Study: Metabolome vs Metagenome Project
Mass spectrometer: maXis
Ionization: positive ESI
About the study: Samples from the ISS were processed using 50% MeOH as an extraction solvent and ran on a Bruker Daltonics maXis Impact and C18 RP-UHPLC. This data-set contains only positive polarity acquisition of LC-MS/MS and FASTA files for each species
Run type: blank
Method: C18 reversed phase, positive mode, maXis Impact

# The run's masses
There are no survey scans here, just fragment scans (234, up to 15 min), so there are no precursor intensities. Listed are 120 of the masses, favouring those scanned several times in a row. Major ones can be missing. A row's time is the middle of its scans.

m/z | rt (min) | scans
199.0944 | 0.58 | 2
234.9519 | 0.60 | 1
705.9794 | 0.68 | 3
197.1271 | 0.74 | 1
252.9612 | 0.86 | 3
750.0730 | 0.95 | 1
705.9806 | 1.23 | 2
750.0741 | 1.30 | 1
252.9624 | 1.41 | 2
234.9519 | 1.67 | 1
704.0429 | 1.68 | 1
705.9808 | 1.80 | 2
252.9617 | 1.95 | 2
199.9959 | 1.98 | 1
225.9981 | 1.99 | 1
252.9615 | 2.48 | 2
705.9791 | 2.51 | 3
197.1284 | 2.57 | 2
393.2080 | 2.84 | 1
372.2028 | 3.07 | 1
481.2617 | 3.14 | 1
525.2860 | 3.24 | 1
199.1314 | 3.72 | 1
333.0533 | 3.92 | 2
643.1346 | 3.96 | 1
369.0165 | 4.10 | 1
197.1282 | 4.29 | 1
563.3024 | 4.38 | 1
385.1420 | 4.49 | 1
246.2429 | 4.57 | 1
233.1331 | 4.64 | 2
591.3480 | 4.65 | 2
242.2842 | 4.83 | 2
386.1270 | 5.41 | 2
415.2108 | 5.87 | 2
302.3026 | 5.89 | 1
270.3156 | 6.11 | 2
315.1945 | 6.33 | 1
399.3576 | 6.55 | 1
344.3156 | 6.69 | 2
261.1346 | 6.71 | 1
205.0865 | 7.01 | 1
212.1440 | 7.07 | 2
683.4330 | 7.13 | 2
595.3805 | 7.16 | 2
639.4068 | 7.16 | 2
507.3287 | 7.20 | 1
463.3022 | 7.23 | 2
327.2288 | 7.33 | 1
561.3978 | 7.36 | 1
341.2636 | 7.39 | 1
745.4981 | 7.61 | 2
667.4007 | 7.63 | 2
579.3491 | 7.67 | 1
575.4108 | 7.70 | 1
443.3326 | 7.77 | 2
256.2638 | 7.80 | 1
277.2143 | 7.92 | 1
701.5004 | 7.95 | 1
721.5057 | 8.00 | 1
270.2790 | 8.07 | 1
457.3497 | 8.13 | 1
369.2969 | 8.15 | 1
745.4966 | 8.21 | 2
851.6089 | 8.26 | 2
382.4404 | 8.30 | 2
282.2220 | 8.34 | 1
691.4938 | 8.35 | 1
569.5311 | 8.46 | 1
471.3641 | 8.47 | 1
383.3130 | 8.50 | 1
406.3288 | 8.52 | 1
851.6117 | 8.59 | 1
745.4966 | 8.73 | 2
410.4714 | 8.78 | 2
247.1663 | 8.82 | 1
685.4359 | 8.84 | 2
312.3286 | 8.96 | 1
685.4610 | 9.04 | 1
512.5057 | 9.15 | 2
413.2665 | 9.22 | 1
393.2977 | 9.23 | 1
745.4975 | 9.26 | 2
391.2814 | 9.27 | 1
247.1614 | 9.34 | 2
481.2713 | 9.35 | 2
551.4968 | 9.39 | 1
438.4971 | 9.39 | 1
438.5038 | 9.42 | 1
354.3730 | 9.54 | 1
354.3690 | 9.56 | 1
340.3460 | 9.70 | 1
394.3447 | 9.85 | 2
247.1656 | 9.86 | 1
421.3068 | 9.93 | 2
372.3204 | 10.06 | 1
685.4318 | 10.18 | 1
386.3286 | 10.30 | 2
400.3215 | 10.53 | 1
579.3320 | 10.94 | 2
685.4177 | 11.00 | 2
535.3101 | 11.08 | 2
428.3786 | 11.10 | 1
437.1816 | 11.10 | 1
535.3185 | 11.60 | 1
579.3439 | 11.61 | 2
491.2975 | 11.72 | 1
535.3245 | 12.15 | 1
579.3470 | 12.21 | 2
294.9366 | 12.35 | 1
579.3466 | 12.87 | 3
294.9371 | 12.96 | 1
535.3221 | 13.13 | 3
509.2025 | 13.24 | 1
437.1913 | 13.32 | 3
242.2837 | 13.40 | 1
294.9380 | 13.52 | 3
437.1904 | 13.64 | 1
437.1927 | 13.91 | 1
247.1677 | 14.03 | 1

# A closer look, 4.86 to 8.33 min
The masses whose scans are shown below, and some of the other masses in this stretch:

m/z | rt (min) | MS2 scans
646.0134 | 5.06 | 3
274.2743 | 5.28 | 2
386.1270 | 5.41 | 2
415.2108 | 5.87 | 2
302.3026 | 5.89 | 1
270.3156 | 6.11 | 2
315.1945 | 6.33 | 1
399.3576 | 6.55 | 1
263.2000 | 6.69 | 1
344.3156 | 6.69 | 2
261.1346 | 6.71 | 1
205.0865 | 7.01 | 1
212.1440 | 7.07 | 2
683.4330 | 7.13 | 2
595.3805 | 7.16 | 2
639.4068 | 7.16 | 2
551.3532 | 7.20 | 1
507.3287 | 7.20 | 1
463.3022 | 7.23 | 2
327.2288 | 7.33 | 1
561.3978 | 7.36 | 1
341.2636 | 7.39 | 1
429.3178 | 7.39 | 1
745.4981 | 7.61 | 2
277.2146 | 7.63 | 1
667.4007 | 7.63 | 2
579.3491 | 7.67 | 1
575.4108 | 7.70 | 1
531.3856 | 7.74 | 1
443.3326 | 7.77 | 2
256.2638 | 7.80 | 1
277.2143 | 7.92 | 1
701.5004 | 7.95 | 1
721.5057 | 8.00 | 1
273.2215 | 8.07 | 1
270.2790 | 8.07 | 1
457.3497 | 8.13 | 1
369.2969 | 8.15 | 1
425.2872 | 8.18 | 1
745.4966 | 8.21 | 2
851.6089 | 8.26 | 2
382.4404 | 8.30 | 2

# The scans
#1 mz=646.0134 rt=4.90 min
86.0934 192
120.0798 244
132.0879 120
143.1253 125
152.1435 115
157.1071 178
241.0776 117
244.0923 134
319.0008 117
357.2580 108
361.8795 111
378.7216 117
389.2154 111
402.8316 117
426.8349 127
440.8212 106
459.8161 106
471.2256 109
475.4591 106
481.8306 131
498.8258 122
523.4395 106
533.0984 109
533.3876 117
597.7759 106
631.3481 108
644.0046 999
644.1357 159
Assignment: Fragments with one fitting formula: 152.1435 C10H18N+, 120.0798 C8H10N+. Possible markers: 120.0798 (phenylalanine immonium).

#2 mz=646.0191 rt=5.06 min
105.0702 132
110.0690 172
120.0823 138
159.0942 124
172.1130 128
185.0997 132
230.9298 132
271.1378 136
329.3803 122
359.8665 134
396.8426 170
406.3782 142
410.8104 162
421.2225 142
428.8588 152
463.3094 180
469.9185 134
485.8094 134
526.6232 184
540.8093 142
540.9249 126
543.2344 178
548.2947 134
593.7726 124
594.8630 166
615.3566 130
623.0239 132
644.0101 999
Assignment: Fragments with one fitting formula: 105.0702 C8H9+.

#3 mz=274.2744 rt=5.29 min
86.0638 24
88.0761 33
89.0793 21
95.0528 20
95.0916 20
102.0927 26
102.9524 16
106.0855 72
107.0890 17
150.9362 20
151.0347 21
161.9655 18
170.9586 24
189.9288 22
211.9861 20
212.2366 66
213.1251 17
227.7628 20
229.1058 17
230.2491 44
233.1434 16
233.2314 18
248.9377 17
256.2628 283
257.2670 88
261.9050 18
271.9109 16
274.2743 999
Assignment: Ion formula C16H36NO2+; adduct and structure open. Confidence 0.99.
Chance of each structure:
Palmitic acid, CCCCCCCCCCCCCCCC(=O)O as [M+NH4]+: 0.25
Lauryldiethanolamine, CCCCCCCCCCCCN(CCO)CCO as [M+H]+: 0.08
other: 0.67
Fragment ions:
88.0761 C4H10NO+
106.0855 C4H12NO2+
212.2366 C14H30N+
256.2628 C16H34NO+
274.2743 C16H36NO2+ precursor

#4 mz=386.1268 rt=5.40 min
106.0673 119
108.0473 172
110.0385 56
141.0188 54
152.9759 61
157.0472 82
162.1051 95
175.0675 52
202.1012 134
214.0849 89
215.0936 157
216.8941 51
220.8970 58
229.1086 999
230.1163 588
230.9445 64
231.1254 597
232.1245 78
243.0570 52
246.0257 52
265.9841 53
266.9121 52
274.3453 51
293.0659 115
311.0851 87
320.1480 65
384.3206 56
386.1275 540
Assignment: Ion C18H20N5O3S+, likely [M+H]+ of C18H19N5O3S; structure open. Confidence 0.95.
Chance of each structure for C18H19N5O3S [M+H]+:
COc1cc(NS(=O)(=O)c2ccc(N)cc2)nc(N(C)c2ccccc2)n1 (in silico): 0.10
other: 0.90
Fragment ions:
108.0473 C3H10NOS+
229.1086 C12H13N4O+
230.1163 C14H16NO2+
231.1254 C14H17NO2+•
293.0659 C15H9N4O3+
311.0851 C17H15N2O2S+
386.1275 C18H20N5O3S+ precursor

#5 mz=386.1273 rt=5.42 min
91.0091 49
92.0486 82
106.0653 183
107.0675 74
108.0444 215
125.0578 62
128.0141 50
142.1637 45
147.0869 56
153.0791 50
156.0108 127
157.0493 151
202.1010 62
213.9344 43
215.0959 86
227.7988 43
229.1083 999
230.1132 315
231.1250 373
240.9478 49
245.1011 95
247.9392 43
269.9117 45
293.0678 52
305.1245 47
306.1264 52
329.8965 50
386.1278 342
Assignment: Ion C18H20N5O3S+, likely [M+H]+ of C18H19N5O3S; structure open. Confidence 0.95.
Chance of each structure for C18H19N5O3S [M+H]+:
COc1cc(NS(=O)(=O)c2ccc(N)cc2)nc(N(C)c2ccccc2)n1 (in silico): 0.10
other: 0.90
Fragment ions:
92.0486 C6H6N+
106.0653 C7H8N+
108.0444 C6H6NO+
147.0869 C4H11N4O2+
156.0108 C6H6NO2S+
215.0959 C8H15N4OS+
229.1083 C12H13N4O+
293.0678 C15H9N4O3+
386.1278 C18H20N5O3S+ precursor

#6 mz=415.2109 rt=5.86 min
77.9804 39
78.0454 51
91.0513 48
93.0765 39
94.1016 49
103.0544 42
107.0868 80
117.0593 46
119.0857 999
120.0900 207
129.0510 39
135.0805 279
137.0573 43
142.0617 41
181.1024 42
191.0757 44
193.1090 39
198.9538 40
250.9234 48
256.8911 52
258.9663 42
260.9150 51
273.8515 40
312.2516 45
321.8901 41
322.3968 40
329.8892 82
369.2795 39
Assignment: Ion C24H31O6+, likely [M+H]+ of C24H30O6; structure open. Confidence 0.82.
Fragment ions:
103.0544 C8H7+
119.0857 C9H11+
135.0805 C9H11O+

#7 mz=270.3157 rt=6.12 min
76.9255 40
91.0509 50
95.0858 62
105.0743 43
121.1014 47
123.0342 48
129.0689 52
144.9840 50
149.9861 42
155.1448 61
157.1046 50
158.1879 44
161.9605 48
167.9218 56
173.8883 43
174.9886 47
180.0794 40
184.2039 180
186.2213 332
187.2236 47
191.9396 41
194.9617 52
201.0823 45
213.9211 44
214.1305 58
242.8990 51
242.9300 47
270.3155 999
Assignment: Ion formula C18H40N+; adduct and structure open.

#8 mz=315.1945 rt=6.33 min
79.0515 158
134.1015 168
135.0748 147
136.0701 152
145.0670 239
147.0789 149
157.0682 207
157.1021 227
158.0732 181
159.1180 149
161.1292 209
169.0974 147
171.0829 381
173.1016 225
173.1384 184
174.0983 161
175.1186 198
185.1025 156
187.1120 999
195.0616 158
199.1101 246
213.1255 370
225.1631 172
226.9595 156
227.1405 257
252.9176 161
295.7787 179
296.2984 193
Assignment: [M+H]+ of C20H26O3; a weak lead is CC(C)c1ccc2c(c1)C(=O)CC1C(C)(C(=O)O)CCCC21C or something close to it. Some main peaks are unassigned, so the spectrum may be mixed.

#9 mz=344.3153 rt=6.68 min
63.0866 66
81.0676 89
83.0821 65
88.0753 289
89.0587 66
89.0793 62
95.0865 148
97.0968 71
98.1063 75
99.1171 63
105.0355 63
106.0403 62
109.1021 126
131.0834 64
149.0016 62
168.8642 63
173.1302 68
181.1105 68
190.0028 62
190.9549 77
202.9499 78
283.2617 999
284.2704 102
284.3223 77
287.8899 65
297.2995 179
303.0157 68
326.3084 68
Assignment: Ion formula C20H42NO3+; adduct and structure open. Confidence 0.98.
Chance of each structure for C20H41NO3 [M+H]+:
N,N-bis(2-hydroxyethyl)hexadecanamide, CCCCCCCCCCCCCCCC(=O)N(CCO)CCO: 0.09
N-(2,2-diethoxyethyl)tetradecanamide, CCCCCCCCCCCCCC(=O)NCC(OCC)OCC: 0.05
other: 0.86
Fragment ions:
88.0753 C4H10NO+
99.1171 C7H15+
283.2617 C18H35O2+

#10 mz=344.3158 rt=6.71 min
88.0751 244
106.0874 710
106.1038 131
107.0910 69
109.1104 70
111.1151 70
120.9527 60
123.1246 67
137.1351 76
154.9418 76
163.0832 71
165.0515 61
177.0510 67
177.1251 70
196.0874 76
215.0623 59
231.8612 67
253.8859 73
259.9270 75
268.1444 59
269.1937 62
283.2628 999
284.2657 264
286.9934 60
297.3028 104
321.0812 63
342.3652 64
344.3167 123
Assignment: Ion C20H42NO3+, likely [M+H]+ of C20H41NO3; structure open. Confidence 0.85. Class: Fatty Acyls.
Chance of each structure for C20H41NO3 [M+H]+:
N,N-bis(2-hydroxyethyl)hexadecanamide, CCCCCCCCCCCCCCCC(=O)N(CCO)CCO: 0.44
other: 0.56
Fragment ions:
88.0751 C4H10NO+
283.2628 C18H35O2+
344.3167 C20H42NO3+ precursor

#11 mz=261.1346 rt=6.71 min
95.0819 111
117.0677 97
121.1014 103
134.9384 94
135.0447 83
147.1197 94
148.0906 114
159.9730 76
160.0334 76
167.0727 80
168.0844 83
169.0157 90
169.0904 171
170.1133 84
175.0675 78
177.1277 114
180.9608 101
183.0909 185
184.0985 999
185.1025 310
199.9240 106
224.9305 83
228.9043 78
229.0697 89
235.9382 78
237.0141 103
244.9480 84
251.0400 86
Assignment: Formula candidates: C13H17N4O2+ 0.23. Fragments with one fitting formula: 121.1014 C9H13+.

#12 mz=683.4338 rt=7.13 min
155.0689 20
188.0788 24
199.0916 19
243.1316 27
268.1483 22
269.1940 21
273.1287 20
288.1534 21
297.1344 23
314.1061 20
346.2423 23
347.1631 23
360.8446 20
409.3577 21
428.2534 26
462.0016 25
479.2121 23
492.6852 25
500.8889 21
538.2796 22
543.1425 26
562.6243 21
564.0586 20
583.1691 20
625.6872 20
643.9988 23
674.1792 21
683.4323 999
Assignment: Tentative composition C35H64NaO11+. This ion alone may not settle the call.

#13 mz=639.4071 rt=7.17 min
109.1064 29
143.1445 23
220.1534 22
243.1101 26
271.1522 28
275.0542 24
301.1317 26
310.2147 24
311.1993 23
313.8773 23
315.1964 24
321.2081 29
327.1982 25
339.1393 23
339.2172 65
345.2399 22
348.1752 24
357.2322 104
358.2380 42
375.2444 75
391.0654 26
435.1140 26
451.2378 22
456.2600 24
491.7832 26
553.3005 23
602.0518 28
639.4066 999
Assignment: Tentative composition C33H60NaO10+. This ion alone may not settle the call.

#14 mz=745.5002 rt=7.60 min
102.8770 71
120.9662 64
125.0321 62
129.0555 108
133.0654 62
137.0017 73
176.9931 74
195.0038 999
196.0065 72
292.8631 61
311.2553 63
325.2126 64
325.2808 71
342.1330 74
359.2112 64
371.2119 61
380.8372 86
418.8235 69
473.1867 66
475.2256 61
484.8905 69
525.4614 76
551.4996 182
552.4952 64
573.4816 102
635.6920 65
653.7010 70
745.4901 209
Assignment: Tentative composition C38H75NaO10P+.
Fragment ions:
133.0654 C9H9O+
176.9931 C3H7NaO5P+
311.2553 C17H36NaO3+
745.4901 C38H75NaO10P+ precursor

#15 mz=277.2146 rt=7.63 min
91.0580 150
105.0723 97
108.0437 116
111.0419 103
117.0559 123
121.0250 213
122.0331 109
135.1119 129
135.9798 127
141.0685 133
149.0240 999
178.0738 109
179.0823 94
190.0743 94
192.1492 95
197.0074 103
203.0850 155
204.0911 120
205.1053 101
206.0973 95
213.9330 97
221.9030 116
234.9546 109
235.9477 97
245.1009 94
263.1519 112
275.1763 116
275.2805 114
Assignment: No confident match or formula.

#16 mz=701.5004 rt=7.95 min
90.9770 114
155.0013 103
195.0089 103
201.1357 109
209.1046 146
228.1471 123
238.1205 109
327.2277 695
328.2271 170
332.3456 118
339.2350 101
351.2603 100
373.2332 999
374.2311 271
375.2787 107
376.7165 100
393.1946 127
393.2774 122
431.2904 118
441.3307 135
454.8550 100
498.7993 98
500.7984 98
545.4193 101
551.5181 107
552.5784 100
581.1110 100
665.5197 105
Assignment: Formula candidates: C34H75N2O8P2+ 0.09. Mass differences fit HCl to 665.5197.

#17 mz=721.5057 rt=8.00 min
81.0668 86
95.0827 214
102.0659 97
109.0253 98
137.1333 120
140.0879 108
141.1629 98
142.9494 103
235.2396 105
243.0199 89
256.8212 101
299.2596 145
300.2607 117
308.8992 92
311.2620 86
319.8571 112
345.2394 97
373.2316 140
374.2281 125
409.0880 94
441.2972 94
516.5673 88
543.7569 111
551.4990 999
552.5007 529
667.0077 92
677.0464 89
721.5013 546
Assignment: Fragments with one fitting formula: 141.1629 C10H21+.

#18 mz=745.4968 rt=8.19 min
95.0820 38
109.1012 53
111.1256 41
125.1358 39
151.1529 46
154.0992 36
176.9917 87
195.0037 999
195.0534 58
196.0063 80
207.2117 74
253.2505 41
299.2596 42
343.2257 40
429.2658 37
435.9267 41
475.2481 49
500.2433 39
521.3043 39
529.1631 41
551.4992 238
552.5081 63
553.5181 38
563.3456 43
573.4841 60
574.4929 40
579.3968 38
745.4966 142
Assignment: Tentative composition C38H75NaO10P+.
Fragment ions:
109.1012 C8H13+
176.9917 C3H7NaO5P+
195.0037 C3H9NaO6P+
207.2117 C15H27+
299.2596 C18H35O3+
551.4992 C33H68NaO4+
745.4966 C38H75NaO10P+ precursor

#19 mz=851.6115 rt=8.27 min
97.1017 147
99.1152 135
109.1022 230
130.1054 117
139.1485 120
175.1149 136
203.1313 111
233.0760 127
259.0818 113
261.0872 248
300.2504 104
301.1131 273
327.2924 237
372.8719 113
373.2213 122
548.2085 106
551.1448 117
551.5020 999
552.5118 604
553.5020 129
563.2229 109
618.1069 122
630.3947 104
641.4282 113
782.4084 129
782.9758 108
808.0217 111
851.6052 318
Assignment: Tentative composition C44H88N2O11P+. Confidence 0.58.
Chance of each structure for C44H87N2O11P [M+H]+:
CCCCCCCCCCCCCCCC(=O)OCC(COP(=O)(O)OCC(O)COC(=O)C(N)CCCCN)OC(=O)CCCCCCCCCCCCCCC: 0.29
CCC(C)CCCCCCCCCCCCC(=O)OCC(COP(=O)(O)OCC(O)COC(=O)C(N)CCCCN)OC(=O)CCCCCCCCCCC(C)CC: 0.19
CCCCCCCCCCCCCCCCC(=O)OCC(COP(=O)(O)OCC(O)COC(=O)C(N)CCCCN)OC(=O)CCCCCCCCCCCCCC: 0.05
other: 0.47
Fragment ions:
97.1017 C7H13+
139.1485 C10H19+
233.0760 C8H13N2O6+
259.0818 C11H15O7+
373.2213 C19H33O7+
551.5020 C35H67O4+
630.3947 C29H61NO11P+
851.6052 C44H88N2O11P+ precursor

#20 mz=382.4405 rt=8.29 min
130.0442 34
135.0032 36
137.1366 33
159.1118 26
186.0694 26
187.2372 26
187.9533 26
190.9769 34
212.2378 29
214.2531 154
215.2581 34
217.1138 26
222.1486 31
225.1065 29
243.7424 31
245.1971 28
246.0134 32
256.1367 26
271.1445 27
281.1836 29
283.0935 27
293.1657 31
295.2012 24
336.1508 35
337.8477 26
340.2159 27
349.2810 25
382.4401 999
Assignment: [M]+ of C26H56N; a weak lead is Didodecyl-dimethylammonium, CCCCCCCCCCCC[N+](C)(C)CCCCCCCCCCCC or something close to it.

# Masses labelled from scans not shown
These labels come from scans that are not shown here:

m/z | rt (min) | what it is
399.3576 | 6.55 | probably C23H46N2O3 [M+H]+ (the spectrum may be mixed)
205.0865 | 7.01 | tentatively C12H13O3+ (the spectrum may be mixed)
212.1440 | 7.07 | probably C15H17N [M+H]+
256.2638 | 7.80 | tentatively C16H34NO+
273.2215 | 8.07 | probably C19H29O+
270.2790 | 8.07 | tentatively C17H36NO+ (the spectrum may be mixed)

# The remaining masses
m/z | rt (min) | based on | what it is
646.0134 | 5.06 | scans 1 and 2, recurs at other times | unlabelled (perhaps background, or a peak's tail)
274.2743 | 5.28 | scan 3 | C16H36NO2+
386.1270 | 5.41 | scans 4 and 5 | probably C18H19N5O3S [M+H]+
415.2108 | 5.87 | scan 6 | probably C24H30O6 [M+H]+
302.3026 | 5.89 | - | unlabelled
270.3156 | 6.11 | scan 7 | probably C18H40N+
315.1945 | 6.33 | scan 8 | tentatively CC(C)c1ccc2c(c1)C(=O)CC1C(C)(C(=O)O)CCCC21C or an isomer, C20H26O3 [M+H]+ (the spectrum may be mixed)
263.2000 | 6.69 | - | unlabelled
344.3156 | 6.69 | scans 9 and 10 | probably C20H41NO3 [M+H]+
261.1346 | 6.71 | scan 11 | unlabelled
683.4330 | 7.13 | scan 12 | tentatively C35H64NaO11+, in a PEG-type series, so probably a contaminant
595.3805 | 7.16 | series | probably an ethoxylated polymer, one of a series with steps of C2H4O
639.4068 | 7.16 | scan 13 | tentatively C33H60NaO10+, in a PEG-type series, so probably a contaminant
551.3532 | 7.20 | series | probably an ethoxylated polymer, one of a series with steps of C2H4O
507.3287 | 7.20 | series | probably an ethoxylated polymer, one of a series with steps of C2H4O
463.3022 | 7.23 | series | probably an ethoxylated polymer, one of a series with steps of C2H4O
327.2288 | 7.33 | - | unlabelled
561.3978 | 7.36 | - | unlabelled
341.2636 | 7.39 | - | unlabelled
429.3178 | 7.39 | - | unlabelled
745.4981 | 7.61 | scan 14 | tentatively C38H75NaO10P+
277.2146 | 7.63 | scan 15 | unlabelled
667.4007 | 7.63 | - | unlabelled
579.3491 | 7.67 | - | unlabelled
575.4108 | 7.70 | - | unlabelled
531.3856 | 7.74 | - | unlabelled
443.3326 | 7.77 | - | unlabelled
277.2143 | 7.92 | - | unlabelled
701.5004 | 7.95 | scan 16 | unlabelled
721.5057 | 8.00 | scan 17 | unlabelled
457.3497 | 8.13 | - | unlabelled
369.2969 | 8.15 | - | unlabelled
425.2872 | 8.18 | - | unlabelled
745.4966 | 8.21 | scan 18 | tentatively C38H75NaO10P+
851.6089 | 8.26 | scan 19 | tentatively C44H88N2O11P+
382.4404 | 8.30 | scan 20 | tentatively Didodecyl-dimethylammonium or an isomer, C26H56N [M]+, usually a lab contaminant